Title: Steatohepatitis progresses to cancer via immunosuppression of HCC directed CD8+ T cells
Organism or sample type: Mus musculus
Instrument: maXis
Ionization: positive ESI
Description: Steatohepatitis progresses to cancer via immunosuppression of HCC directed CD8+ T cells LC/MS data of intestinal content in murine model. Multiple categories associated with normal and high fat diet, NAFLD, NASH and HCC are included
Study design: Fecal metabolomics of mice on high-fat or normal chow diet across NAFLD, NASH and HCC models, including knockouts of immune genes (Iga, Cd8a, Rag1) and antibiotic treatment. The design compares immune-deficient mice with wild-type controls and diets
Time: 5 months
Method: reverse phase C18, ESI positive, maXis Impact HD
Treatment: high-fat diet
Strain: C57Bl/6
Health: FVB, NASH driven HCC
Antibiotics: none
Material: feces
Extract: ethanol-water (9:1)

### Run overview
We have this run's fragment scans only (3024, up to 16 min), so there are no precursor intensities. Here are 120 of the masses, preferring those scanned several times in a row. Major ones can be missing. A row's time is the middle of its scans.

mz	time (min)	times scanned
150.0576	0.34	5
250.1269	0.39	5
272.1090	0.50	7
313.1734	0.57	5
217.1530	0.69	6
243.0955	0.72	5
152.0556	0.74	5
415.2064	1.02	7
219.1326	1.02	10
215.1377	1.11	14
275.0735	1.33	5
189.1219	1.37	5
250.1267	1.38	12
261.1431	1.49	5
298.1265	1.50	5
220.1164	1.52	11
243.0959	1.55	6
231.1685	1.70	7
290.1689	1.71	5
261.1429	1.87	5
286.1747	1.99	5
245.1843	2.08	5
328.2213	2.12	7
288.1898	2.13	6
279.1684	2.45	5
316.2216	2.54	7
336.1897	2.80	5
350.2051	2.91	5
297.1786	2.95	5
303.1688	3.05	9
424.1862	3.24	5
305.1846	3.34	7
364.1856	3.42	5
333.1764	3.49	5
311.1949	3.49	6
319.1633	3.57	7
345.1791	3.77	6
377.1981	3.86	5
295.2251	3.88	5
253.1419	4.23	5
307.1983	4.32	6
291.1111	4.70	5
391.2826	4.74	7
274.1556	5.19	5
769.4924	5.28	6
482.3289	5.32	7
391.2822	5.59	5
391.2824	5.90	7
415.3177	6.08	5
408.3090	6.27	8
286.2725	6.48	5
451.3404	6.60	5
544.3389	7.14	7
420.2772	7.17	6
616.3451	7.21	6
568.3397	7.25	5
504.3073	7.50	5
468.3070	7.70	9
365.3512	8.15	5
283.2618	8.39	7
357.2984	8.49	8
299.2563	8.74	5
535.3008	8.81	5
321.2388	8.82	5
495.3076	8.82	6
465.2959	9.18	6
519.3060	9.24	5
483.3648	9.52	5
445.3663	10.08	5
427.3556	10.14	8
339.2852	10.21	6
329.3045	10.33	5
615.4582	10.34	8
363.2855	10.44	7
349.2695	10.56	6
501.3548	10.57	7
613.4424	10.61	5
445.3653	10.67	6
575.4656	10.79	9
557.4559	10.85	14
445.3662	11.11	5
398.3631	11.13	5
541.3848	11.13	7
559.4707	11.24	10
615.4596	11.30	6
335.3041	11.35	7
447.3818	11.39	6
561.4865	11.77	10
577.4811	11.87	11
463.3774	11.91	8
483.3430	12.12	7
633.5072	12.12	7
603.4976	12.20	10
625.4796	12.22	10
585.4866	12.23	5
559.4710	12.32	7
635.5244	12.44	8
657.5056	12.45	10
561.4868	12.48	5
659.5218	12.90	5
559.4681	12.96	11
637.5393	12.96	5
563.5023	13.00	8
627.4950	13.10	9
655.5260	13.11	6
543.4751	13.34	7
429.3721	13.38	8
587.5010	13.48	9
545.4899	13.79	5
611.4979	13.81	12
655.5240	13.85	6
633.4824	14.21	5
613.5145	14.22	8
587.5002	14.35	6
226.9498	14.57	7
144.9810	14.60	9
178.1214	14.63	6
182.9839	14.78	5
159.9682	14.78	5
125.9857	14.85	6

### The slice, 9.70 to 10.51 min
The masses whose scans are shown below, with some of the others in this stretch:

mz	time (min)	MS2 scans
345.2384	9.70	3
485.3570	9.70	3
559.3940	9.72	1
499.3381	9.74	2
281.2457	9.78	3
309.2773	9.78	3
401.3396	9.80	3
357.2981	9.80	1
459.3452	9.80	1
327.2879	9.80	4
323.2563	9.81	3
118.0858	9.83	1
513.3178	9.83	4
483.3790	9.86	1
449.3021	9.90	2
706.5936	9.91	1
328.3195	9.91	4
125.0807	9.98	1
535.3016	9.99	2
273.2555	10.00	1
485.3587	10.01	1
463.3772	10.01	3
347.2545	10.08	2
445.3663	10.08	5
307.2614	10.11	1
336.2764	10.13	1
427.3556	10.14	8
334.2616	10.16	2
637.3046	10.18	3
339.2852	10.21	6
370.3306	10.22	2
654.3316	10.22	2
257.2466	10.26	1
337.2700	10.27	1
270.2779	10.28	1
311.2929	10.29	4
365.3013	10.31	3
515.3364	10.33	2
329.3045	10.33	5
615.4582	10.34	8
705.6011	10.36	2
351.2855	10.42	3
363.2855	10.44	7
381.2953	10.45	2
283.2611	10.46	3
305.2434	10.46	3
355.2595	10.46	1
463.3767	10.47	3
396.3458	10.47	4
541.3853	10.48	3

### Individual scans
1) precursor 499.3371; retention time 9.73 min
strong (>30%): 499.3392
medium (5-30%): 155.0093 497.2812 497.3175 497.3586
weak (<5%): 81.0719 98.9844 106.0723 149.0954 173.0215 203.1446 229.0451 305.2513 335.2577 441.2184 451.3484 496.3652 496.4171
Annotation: Ion formula probably C24H52O8P+. This scan alone may not settle the call.

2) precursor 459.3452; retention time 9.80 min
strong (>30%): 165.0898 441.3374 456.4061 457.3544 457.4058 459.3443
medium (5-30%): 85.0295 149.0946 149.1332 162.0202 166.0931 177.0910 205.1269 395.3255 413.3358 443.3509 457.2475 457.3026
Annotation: The ion is C29H47O4+. This scan alone may not settle the call.

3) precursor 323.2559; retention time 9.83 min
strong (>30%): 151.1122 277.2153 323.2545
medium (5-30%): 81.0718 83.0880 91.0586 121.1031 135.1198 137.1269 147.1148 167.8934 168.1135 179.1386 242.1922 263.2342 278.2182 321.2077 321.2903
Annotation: Ion formula probably C20H35O3+.

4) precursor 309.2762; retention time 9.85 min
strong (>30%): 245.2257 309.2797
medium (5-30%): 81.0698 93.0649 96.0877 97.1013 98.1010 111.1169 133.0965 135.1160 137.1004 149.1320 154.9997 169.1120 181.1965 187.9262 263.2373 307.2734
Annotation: Likely the lipid FA 18:2 ethyl ester (C20H36O2, [M+H]+).

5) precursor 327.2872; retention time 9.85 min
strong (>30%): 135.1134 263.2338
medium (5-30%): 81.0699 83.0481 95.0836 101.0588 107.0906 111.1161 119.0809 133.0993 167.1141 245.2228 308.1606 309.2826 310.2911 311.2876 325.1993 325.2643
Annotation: Ion formula probably C20H39O3+. Some main peaks are unassigned, so the spectrum may be mixed.

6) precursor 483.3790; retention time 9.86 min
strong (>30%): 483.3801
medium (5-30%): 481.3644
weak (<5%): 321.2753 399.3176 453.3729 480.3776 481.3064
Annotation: Ion formula probably C30H52NaO3+.

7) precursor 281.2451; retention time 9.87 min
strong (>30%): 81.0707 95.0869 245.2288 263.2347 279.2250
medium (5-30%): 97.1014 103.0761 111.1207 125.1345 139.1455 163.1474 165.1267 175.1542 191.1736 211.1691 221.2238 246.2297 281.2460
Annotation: Ion formula probably C18H33O2+.

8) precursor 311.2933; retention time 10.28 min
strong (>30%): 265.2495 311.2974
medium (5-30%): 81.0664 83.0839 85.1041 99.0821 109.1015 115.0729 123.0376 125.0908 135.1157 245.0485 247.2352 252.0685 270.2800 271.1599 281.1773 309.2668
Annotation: Losses from the precursor: C2H6O to 265.2495. By mass alone: 109.1015 C8H13+, 83.0839 C6H11+.

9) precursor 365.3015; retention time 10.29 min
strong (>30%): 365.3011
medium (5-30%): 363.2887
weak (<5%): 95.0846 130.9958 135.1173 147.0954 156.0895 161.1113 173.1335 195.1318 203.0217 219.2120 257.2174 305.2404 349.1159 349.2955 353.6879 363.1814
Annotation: Ion formula probably C21H42NaO3+. This scan alone may not settle the call.

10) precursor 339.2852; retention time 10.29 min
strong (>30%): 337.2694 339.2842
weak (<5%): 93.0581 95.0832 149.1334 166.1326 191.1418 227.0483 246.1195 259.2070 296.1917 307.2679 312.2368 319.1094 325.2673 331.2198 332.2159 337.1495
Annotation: Formula candidates: C21H39O3+ 0.10.

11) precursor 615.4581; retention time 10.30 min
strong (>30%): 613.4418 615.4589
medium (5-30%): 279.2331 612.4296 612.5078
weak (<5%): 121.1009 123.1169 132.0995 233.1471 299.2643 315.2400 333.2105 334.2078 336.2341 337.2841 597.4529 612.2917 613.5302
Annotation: Ion formula probably C36H64NaO6+. This scan alone may not settle the call.

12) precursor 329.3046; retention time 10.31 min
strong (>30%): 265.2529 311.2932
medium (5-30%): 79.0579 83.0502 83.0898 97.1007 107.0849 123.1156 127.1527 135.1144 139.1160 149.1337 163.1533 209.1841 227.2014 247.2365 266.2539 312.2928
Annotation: Likely formula C20H40O3 ([M+H]+, ion C20H41O3+). This scan alone may not settle the call.
Peak assignments: 83.0502 C5H7O+; 97.1007 C7H13+; 107.0849 C8H11+; 123.1156 C9H15+; 227.2014 C14H27O2+; 265.2529 C18H33O+; 311.2932 C20H39O2+ (loss of H2O)
Chance of each structure for C20H40O3 [M+H]+: Glycol stearate, CCCCCCCCCCCCCCCCCC(=O)OCCO, p=0.06; omega-hydroxy-3,7,11,15-tetramethyl-hexadecanoate, CC(CO)CCCC(C)CCCC(C)CCCC(C)CC(=O)O, p=0.05; 3-hydroxyeicosanoate, CCCCCCCCCCCCCCCCCC(O)CC(=O)O, p=0.05; 15-hydroxyicosanoic acid, CCCCCC(O)CCCCCCCCCCCCCC(=O)O, p=0.03; not listed, p=0.81

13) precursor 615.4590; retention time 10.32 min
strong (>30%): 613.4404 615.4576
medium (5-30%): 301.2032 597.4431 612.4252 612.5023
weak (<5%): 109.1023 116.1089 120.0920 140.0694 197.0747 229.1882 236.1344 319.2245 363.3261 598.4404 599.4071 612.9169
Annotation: Ion formula probably C36H64NaO6+. This scan alone may not settle the call.

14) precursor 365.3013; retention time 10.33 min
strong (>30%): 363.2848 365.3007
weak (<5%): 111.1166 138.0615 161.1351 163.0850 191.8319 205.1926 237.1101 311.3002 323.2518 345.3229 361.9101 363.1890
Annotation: The ion is C21H42NaO3+. This ion alone may not settle the call.

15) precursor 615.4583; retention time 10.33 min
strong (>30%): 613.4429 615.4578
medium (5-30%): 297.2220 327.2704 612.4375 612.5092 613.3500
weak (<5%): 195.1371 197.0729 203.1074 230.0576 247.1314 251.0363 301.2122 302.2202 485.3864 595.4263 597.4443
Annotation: Ion formula probably C36H64NaO6+. This scan alone may not settle the call.

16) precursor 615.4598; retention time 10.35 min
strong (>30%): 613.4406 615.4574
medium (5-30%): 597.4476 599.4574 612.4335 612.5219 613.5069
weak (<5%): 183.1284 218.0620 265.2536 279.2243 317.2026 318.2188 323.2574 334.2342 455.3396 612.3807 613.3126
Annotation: Ion formula probably C36H64NaO6+. This scan alone may not settle the call.

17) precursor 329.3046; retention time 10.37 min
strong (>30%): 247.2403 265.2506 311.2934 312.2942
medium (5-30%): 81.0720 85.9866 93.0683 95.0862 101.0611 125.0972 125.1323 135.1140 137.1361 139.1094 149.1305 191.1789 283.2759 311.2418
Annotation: Likely formula C20H40O3 ([M+H]+, ion C20H41O3+). This scan alone may not settle the call.
Peak assignments: 93.0683 C7H9+; 95.0862 C7H11+; 125.1323 C9H17+; 149.1305 C11H17+; 247.2403 C18H31+; 265.2506 C18H33O+; 311.2934 C20H39O2+ (loss of H2O)
Chance of each structure for C20H40O3 [M+H]+: omega-hydroxy-3,7,11,15-tetramethyl-hexadecanoate, CC(CO)CCCC(C)CCCC(C)CCCC(C)CC(=O)O, p=0.18; Glycol stearate, CCCCCCCCCCCCCCCCCC(=O)OCCO, p=0.12; not listed, p=0.70

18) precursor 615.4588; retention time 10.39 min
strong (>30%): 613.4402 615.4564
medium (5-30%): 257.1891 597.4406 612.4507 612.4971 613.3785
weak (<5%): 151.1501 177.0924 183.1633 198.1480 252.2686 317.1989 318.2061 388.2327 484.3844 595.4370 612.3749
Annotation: Ion formula probably C36H64NaO6+. This scan alone may not settle the call.

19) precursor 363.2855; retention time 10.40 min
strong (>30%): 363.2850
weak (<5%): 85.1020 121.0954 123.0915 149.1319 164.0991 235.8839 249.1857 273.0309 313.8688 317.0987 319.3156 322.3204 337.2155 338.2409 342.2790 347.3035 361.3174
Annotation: Ion formula probably C21H40NaO3+. This ion alone may not settle the call.

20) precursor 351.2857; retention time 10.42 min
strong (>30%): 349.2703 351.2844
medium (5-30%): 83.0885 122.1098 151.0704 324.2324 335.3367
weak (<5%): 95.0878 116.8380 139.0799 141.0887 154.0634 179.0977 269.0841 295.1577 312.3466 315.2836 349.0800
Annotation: The ion is C20H40NaO3+. This ion alone may not settle the call.

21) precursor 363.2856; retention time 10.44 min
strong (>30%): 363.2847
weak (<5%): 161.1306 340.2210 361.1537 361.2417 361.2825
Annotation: Ion formula probably C21H40NaO3+. This ion alone may not settle the call.

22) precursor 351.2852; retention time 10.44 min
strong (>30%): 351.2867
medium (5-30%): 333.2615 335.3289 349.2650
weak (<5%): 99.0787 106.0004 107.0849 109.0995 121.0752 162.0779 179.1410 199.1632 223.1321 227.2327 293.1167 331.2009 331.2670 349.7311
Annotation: The ion is C20H40NaO3+. This ion alone may not settle the call.

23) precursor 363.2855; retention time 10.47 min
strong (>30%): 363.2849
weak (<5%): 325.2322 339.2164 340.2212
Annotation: Ion formula probably C21H40NaO3+. This ion alone may not settle the call.

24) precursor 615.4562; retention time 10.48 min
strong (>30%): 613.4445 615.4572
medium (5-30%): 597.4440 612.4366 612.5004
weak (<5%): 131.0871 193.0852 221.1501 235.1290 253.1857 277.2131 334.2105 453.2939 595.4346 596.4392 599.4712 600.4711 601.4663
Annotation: Ion formula probably C36H64NaO6+. This scan alone may not settle the call.

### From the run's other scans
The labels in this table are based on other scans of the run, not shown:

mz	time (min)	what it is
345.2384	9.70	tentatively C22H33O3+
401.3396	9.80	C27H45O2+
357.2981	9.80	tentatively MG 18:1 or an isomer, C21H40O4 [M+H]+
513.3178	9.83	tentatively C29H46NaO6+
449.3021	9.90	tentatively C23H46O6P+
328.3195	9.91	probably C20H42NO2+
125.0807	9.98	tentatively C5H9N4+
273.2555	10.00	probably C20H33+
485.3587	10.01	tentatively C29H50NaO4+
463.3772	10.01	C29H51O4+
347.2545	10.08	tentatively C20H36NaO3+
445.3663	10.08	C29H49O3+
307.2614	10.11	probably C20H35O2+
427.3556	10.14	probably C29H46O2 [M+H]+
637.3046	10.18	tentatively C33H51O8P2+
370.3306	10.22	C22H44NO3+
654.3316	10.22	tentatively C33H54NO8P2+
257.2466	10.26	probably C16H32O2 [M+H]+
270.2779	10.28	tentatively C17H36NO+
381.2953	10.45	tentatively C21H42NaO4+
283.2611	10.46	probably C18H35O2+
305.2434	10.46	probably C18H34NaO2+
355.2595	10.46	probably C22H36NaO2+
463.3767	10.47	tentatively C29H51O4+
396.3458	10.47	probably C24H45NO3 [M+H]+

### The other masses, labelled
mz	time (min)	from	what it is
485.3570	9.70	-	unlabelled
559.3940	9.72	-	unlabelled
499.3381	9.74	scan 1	tentatively C24H52O8P+
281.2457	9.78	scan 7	tentatively C18H33O2+
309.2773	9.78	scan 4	likely FA 18:2 ethyl ester, C20H36O2 [M+H]+
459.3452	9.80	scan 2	probably C29H47O4+
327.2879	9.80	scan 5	tentatively C20H39O3+ (the spectrum may be mixed)
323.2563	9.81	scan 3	tentatively C20H35O3+
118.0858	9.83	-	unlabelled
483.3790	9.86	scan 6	tentatively C30H52NaO3+
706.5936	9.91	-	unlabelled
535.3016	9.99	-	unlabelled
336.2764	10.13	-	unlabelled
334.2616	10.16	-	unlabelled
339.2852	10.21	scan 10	unlabelled
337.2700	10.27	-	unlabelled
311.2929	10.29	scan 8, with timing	probably [M+H-H2O]+ of the molecule that gives 329.3045 (C20H40O3)
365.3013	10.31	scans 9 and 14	tentatively C21H42NaO3+
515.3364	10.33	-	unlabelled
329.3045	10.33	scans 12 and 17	probably C20H40O3 [M+H]+
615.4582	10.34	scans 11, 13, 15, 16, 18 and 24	tentatively C36H64NaO6+
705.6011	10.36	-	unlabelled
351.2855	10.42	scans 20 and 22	probably C20H40NaO3+
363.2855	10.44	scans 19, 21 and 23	tentatively C21H40NaO3+
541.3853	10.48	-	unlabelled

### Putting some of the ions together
- At 10.33 min, 2 masses probably come from one molecule, C20H40O3: 329.3045 [M+H]+ and 311.2929 [M+H-H2O]+.